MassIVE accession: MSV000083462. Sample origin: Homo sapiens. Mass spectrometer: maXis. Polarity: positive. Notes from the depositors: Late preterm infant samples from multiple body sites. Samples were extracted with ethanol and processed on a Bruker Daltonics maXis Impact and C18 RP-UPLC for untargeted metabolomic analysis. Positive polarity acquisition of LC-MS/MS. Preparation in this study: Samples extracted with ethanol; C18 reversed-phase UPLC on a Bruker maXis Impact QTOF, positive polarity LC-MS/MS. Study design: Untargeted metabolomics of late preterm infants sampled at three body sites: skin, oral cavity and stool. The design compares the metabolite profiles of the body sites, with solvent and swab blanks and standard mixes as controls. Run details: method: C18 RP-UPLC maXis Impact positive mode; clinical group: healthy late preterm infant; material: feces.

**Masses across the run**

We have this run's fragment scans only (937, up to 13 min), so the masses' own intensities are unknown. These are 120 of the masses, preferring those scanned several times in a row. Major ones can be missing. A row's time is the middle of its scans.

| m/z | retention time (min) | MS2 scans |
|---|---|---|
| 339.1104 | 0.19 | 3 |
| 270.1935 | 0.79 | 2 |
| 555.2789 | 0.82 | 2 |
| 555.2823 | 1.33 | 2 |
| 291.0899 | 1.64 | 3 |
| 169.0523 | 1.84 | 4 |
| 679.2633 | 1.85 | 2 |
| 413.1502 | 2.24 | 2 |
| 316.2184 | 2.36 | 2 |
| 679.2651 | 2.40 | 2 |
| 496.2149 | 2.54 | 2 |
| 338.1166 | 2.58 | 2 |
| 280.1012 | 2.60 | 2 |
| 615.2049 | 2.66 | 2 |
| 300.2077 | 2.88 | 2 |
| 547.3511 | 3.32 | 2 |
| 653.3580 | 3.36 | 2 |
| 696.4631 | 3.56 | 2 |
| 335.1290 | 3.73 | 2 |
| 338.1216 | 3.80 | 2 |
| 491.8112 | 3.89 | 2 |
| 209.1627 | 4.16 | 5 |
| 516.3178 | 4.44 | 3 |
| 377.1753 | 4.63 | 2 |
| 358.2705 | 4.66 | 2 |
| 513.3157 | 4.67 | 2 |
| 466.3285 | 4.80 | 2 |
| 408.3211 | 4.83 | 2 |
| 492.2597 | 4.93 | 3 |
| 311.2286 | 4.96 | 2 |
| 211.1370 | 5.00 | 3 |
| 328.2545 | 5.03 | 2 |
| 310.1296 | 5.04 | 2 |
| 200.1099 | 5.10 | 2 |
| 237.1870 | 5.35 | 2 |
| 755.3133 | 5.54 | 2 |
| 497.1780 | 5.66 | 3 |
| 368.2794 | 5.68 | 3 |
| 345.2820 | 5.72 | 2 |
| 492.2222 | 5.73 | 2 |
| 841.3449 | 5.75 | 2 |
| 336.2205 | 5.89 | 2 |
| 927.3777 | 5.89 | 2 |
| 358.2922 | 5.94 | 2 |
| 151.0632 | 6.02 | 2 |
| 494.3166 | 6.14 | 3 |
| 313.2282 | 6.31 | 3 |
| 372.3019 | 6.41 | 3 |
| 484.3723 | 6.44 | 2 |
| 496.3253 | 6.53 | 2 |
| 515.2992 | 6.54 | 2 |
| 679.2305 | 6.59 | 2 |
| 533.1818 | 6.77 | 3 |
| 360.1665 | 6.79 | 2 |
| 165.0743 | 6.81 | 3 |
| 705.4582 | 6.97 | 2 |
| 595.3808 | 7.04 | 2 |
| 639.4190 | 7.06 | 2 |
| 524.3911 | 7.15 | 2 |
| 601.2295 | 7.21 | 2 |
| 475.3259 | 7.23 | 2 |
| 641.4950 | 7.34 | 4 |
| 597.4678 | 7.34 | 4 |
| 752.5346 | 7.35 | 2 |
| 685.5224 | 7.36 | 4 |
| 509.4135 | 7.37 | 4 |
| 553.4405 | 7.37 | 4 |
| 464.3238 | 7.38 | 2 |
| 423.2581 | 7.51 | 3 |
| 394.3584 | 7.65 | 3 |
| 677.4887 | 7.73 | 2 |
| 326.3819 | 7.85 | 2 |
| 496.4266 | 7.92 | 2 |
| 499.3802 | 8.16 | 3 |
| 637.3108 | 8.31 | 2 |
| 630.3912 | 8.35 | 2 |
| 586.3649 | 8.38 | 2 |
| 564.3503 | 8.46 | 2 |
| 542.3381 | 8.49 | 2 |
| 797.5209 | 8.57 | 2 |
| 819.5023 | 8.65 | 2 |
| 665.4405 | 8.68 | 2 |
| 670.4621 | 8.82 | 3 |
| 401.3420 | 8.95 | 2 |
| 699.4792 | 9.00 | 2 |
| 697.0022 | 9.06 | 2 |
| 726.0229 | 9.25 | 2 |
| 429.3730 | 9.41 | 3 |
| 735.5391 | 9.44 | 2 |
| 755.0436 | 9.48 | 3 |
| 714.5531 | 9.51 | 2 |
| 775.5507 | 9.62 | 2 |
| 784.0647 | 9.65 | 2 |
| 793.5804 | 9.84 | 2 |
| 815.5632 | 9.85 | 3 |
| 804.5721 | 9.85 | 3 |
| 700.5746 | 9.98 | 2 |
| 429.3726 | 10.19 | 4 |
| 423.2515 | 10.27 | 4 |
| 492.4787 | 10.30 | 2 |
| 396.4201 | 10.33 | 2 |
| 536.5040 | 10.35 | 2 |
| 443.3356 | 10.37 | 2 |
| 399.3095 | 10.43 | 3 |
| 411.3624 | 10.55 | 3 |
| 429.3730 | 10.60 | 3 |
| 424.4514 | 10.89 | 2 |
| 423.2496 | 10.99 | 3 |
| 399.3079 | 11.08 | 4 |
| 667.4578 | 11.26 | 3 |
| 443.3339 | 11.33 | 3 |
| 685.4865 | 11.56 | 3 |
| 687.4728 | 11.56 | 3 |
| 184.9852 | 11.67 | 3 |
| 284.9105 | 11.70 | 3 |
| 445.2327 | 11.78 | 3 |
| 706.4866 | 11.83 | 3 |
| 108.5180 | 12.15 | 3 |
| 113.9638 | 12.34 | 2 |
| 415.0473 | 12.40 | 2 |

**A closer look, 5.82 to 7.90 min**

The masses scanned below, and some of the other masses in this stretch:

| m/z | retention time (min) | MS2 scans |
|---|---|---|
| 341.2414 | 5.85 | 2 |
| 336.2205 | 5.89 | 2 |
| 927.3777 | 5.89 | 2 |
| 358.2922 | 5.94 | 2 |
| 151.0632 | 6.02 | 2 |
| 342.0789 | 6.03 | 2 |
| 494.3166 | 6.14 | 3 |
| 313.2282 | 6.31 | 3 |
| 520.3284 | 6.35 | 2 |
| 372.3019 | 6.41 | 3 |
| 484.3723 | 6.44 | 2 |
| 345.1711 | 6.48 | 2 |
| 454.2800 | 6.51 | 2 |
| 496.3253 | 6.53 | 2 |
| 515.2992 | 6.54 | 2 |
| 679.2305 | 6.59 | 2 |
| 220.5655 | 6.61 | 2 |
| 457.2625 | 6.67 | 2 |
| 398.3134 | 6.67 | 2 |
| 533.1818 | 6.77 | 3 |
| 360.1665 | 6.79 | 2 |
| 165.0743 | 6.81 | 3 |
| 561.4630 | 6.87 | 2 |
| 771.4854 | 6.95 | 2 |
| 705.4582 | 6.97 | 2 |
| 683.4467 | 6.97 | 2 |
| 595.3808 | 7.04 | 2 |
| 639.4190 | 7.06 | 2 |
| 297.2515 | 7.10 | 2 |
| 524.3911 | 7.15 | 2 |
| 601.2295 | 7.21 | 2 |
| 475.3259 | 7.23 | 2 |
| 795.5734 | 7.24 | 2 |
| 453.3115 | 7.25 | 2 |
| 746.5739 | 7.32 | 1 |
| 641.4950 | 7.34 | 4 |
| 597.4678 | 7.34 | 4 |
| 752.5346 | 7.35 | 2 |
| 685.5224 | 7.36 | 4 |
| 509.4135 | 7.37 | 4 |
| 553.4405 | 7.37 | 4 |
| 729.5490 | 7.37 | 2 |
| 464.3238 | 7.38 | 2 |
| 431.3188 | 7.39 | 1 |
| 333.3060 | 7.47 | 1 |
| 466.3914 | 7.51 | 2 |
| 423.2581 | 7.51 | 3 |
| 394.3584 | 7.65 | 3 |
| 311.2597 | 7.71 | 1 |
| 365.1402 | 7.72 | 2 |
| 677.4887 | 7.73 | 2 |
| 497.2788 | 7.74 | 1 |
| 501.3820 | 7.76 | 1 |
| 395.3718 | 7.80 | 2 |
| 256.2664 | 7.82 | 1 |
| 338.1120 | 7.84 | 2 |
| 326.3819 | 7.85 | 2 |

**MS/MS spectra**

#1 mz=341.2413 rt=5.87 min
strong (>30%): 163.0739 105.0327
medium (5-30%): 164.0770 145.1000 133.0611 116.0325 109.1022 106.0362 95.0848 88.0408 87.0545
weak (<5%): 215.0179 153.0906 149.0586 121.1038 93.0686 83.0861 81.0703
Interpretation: Low-mass fragments fit 116.0325 C4H6NO3+, 109.1022 C8H13+, 88.0408 C3H6NO2+, 87.0545 C3H7N2O+. Candidate ion formulas, none certain: C18H33N2O4+ 0.23.

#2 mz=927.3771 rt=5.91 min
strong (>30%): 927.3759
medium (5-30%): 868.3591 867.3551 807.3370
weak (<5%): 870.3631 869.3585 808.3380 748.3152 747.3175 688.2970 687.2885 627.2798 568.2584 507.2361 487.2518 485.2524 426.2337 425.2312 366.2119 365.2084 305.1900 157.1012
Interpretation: Losses from the precursor: C2H4O2 to 867.3551, C6H12O6 to 747.3175.

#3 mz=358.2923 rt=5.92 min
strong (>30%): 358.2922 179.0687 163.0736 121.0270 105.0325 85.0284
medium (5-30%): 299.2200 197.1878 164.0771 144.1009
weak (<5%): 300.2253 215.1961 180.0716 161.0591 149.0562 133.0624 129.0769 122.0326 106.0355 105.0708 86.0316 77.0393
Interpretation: Ion formula C20H40NO4+; adduct and structure open. Likely class: Fatty Acyls. This scan alone may not settle the call.
Peak formulas, by exact mass: 358.2922 = precursor; 299.2200 = C17H31O4+; 197.1878 = C13H25O+; 163.0736 = C10H11O2+; 144.1009 = C7H14NO2+; 121.0270 = C7H5O2+; 105.0325 = C7H5O+; 85.0284 = C4H5O2+

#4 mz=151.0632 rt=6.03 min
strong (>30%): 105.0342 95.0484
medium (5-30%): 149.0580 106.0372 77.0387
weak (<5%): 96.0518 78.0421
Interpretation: Ion formula probably C6H7N4O+. This scan alone may not settle the call. Much of the strong signal is not assigned to this ion.

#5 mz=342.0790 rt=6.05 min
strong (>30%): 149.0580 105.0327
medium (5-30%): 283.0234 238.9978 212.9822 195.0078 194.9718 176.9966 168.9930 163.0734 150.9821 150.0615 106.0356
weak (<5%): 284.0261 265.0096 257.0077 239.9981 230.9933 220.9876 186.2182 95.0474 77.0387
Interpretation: Reads as calcium adduct ion (CaC17H19N2OCl+).

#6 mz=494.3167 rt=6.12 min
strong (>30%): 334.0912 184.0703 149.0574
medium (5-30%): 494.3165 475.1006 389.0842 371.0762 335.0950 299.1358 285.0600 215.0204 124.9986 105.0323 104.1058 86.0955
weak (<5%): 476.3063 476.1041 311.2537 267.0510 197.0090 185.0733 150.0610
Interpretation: Low-mass fragments fit 104.1058 C5H14NO+, 86.0955 C5H12N+. Commonly read as 104.1058 (choline), though other structures fit.

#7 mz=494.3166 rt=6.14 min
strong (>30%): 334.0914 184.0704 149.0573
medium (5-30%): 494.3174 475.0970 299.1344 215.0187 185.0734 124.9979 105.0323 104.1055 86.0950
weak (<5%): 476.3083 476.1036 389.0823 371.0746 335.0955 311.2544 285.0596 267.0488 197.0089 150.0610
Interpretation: Low-mass fragments fit 104.1055 C5H14NO+, 86.0950 C5H12N+. Commonly read as 104.1055 (choline), though other structures fit.

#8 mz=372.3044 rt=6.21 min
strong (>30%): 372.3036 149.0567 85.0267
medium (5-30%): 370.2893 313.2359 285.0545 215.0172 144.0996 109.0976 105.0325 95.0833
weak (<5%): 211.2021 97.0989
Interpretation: Ion formula probably C21H40NO4+. The selected precursor is its M+2 isotope peak.

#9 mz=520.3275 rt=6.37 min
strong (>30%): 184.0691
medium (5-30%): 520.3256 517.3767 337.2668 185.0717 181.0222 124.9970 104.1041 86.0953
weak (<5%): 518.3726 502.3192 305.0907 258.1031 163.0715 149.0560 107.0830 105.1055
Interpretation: Ion formula probably C24H50NNaO7P+. The selected precursor is its M+2 isotope peak.

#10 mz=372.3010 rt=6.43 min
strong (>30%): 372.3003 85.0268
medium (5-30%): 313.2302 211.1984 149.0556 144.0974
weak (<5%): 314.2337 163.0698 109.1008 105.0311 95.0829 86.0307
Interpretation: Losses from the precursor: C3H9N to 313.2302. Candidate ion formulas, none certain: C23H38N3O+ 0.23.

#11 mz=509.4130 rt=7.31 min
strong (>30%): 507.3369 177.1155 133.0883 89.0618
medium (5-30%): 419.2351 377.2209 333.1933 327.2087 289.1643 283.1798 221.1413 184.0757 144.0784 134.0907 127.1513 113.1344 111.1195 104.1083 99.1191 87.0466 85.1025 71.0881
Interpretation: Low-mass fragments fit 113.1344 C8H17+, 104.1083 C5H14NO+, 85.1025 C6H13+.

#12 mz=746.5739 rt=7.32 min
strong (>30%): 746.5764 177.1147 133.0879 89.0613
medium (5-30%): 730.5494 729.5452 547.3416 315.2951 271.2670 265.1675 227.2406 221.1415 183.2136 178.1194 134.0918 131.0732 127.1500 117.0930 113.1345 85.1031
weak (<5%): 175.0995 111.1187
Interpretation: Losses from the precursor: NH3 to 729.5452. Low-mass fragments fit 127.1500 C9H19+, 89.0613 C4H9O2+, 85.1031 C6H13+. Commonly read as 89.0613 (polyethylene glycol unit), though other structures fit.

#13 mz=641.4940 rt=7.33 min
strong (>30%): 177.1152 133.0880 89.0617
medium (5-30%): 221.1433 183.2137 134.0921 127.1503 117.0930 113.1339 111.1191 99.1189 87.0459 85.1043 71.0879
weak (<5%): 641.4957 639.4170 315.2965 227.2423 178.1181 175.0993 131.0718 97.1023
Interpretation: Low-mass fragments fit 113.1339 C8H17+, 87.0459 C4H7O2+.

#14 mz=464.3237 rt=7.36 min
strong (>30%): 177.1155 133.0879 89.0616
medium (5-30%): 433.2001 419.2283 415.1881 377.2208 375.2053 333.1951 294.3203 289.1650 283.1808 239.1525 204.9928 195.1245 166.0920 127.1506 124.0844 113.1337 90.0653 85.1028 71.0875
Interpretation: Low-mass fragments fit 113.1337 C8H17+, 89.0616 C4H9O2+, 85.1028 C6H13+. Commonly read as 89.0616 (polyethylene glycol unit), though other structures fit.

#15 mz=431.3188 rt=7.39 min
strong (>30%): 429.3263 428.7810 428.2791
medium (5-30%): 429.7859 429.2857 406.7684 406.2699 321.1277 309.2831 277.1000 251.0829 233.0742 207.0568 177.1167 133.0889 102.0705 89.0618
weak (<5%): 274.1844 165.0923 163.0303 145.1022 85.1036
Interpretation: Ion formula probably C25H44NaO4+. This ion alone may not settle the call. Much of the strong signal is not assigned to this ion.

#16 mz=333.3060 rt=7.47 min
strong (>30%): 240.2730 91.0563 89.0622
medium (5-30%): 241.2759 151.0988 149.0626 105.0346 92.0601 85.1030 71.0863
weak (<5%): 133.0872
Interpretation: Low-mass fragments fit 85.1030 C6H13+, 71.0863 C5H11+.

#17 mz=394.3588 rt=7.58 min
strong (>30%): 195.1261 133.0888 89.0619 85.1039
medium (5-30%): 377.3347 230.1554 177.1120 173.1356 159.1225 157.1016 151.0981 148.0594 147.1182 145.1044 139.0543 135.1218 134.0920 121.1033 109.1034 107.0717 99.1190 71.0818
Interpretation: Losses from the precursor: NH3 to 377.3347.

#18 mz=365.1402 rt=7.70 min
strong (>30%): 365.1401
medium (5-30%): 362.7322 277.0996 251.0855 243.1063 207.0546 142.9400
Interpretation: Ion formula probably C20H22NaO5+. This scan alone may not settle the call.

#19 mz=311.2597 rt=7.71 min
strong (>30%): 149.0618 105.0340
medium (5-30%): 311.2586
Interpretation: Ion formula probably C19H35O3+. This ion alone may not settle the call. Much of the strong signal is not assigned to this ion.

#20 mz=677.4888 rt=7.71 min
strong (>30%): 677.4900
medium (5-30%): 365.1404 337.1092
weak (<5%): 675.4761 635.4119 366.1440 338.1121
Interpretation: Ion formula probably C34H70NaO11+. This ion alone may not settle the call.

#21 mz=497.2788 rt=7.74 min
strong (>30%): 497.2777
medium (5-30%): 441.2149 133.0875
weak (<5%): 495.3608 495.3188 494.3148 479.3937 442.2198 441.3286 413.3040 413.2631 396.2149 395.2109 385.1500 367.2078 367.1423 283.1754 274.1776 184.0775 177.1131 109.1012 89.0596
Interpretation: Ion formula probably C24H42NaO9+. This scan alone may not settle the call.
Peak formulas, by exact mass: 497.2777 = precursor; 441.2149 = C20H34NaO9+; 395.2109 = C21H31O7+; 385.1500 = C16H26NaO9+; 283.1754 = C12H27O7+; 177.1131 = C8H17O4+; 133.0875 = C6H13O3+; 109.1012 = C8H13+; 89.0596 = C4H9O2+

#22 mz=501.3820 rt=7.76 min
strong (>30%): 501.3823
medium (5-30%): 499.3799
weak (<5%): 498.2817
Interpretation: Ion formula probably C26H54NaO7+. This ion alone may not settle the call.

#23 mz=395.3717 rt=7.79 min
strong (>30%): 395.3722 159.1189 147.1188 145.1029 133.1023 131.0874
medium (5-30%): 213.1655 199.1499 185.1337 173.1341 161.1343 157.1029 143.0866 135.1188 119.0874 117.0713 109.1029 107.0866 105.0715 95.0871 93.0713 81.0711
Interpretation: Ion formula probably C29H47+. Likely class: Steroids and steroid derivatives. This scan alone may not settle the call.
Peak formulas, by exact mass: 213.1655 = C16H21+; 199.1499 = C15H19+; 185.1337 = C14H17+; 173.1341 = C13H17+; 161.1343 = C12H17+; 157.1029 = C12H13+; 147.1188 = C11H15+; 145.1029 = C11H13+; 143.0866 = C11H11+; 135.1188 = C10H15+; 133.1023 = C10H13+; 131.0874 = C10H11+; 119.0874 = C9H11+; 117.0713 = C9H9+; 109.1029 = C8H13+; 107.0866 = C8H11+; 105.0715 = C8H9+; 95.0871 = C7H11+; 93.0713 = C7H9+; 81.0711 = C6H9+

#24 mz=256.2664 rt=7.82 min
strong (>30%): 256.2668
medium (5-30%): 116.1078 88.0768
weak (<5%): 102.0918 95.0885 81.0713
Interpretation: Tentatively Palmitamide, CCCCCCCCCCCCCCCC(N)=O or a related isomer (C16H33NO, [M+H]+).
Structure candidates for C16H33NO [M+H]+, most likely first: Palmitamide, CCCCCCCCCCCCCCCC(N)=O (0.32); none of these (0.68)
Peak formulas, by exact mass: 116.1078 = C6H14NO+; 102.0918 = C5H12NO+; 88.0768 = C4H10NO+; 81.0713 = C6H9+

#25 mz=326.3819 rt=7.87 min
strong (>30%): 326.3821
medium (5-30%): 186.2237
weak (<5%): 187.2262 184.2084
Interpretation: Tentatively Didecyl-dimethylammonium, CCCCCCCCCC[N+](C)(C)CCCCCCCCCC or a related isomer (C22H48N, [M]+). This scan alone may not settle the call.
Peak formulas, by exact mass: 326.3821 = precursor; 186.2237 = C12H28N+

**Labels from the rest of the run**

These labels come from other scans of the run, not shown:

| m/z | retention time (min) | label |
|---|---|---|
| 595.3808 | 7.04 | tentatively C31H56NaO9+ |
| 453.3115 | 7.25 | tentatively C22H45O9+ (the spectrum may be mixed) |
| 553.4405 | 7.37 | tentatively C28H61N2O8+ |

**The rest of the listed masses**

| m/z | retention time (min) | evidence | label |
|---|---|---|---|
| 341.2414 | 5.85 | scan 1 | unknown |
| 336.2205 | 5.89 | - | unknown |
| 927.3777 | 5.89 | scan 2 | unknown |
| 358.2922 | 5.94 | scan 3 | probably C20H40NO4+ |
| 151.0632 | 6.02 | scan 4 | tentatively C6H7N4O+ (the spectrum may be mixed) |
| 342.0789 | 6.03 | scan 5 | probably a calcium adduct ion |
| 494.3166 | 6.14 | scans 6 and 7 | unknown |
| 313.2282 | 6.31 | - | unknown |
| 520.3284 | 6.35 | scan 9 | perhaps an isotope peak of C24H50NNaO7P+ |
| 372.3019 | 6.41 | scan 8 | perhaps an isotope peak of C21H40NO4+ |
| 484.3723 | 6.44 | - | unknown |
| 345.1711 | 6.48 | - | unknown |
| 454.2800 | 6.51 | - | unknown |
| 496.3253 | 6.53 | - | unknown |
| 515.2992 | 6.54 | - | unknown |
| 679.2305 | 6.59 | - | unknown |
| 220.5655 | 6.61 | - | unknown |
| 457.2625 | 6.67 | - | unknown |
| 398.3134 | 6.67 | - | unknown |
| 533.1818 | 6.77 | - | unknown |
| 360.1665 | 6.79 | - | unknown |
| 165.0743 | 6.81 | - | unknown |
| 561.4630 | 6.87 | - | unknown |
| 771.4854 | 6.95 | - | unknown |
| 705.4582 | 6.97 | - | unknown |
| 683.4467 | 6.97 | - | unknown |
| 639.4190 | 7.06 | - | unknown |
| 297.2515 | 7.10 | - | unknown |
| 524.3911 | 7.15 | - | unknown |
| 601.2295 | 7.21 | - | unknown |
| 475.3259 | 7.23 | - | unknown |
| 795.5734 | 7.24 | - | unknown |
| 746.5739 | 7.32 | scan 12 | unknown |
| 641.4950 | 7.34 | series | probably a PEG-type polymer or detergent, in a series 44.026 Da apart in neutral mass |
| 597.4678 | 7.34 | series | probably a PEG-type polymer or detergent, in a series 44.026 Da apart in neutral mass |
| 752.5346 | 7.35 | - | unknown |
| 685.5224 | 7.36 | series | probably a PEG-type polymer or detergent, in a series 44.026 Da apart in neutral mass |
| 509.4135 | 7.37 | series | probably a PEG-type polymer or detergent, in a series 44.026 Da apart in neutral mass |
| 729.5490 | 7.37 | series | probably a PEG-type polymer or detergent, in a series 44.026 Da apart in neutral mass |
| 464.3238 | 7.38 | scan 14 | unknown |
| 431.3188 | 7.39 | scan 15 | tentatively C25H44NaO4+ (the spectrum may be mixed) |
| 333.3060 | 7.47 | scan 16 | unknown |
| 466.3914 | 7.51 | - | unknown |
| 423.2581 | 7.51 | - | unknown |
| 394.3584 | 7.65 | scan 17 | unknown |
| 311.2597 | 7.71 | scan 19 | tentatively C19H35O3+ (the spectrum may be mixed) |
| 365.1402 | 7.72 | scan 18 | tentatively C20H22NaO5+ |
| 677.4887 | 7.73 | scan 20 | tentatively C34H70NaO11+ |
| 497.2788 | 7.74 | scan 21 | tentatively C24H42NaO9+ |
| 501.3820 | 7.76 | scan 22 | tentatively C26H54NaO7+ |
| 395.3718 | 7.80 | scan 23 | tentatively C29H47+ |
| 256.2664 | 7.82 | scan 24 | tentatively Palmitamide or an isomer, C16H33NO [M+H]+, usually a lab contaminant |
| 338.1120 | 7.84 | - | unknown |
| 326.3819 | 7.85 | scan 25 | tentatively Didecyl-dimethylammonium or an isomer, C22H48N [M]+, usually a lab contaminant |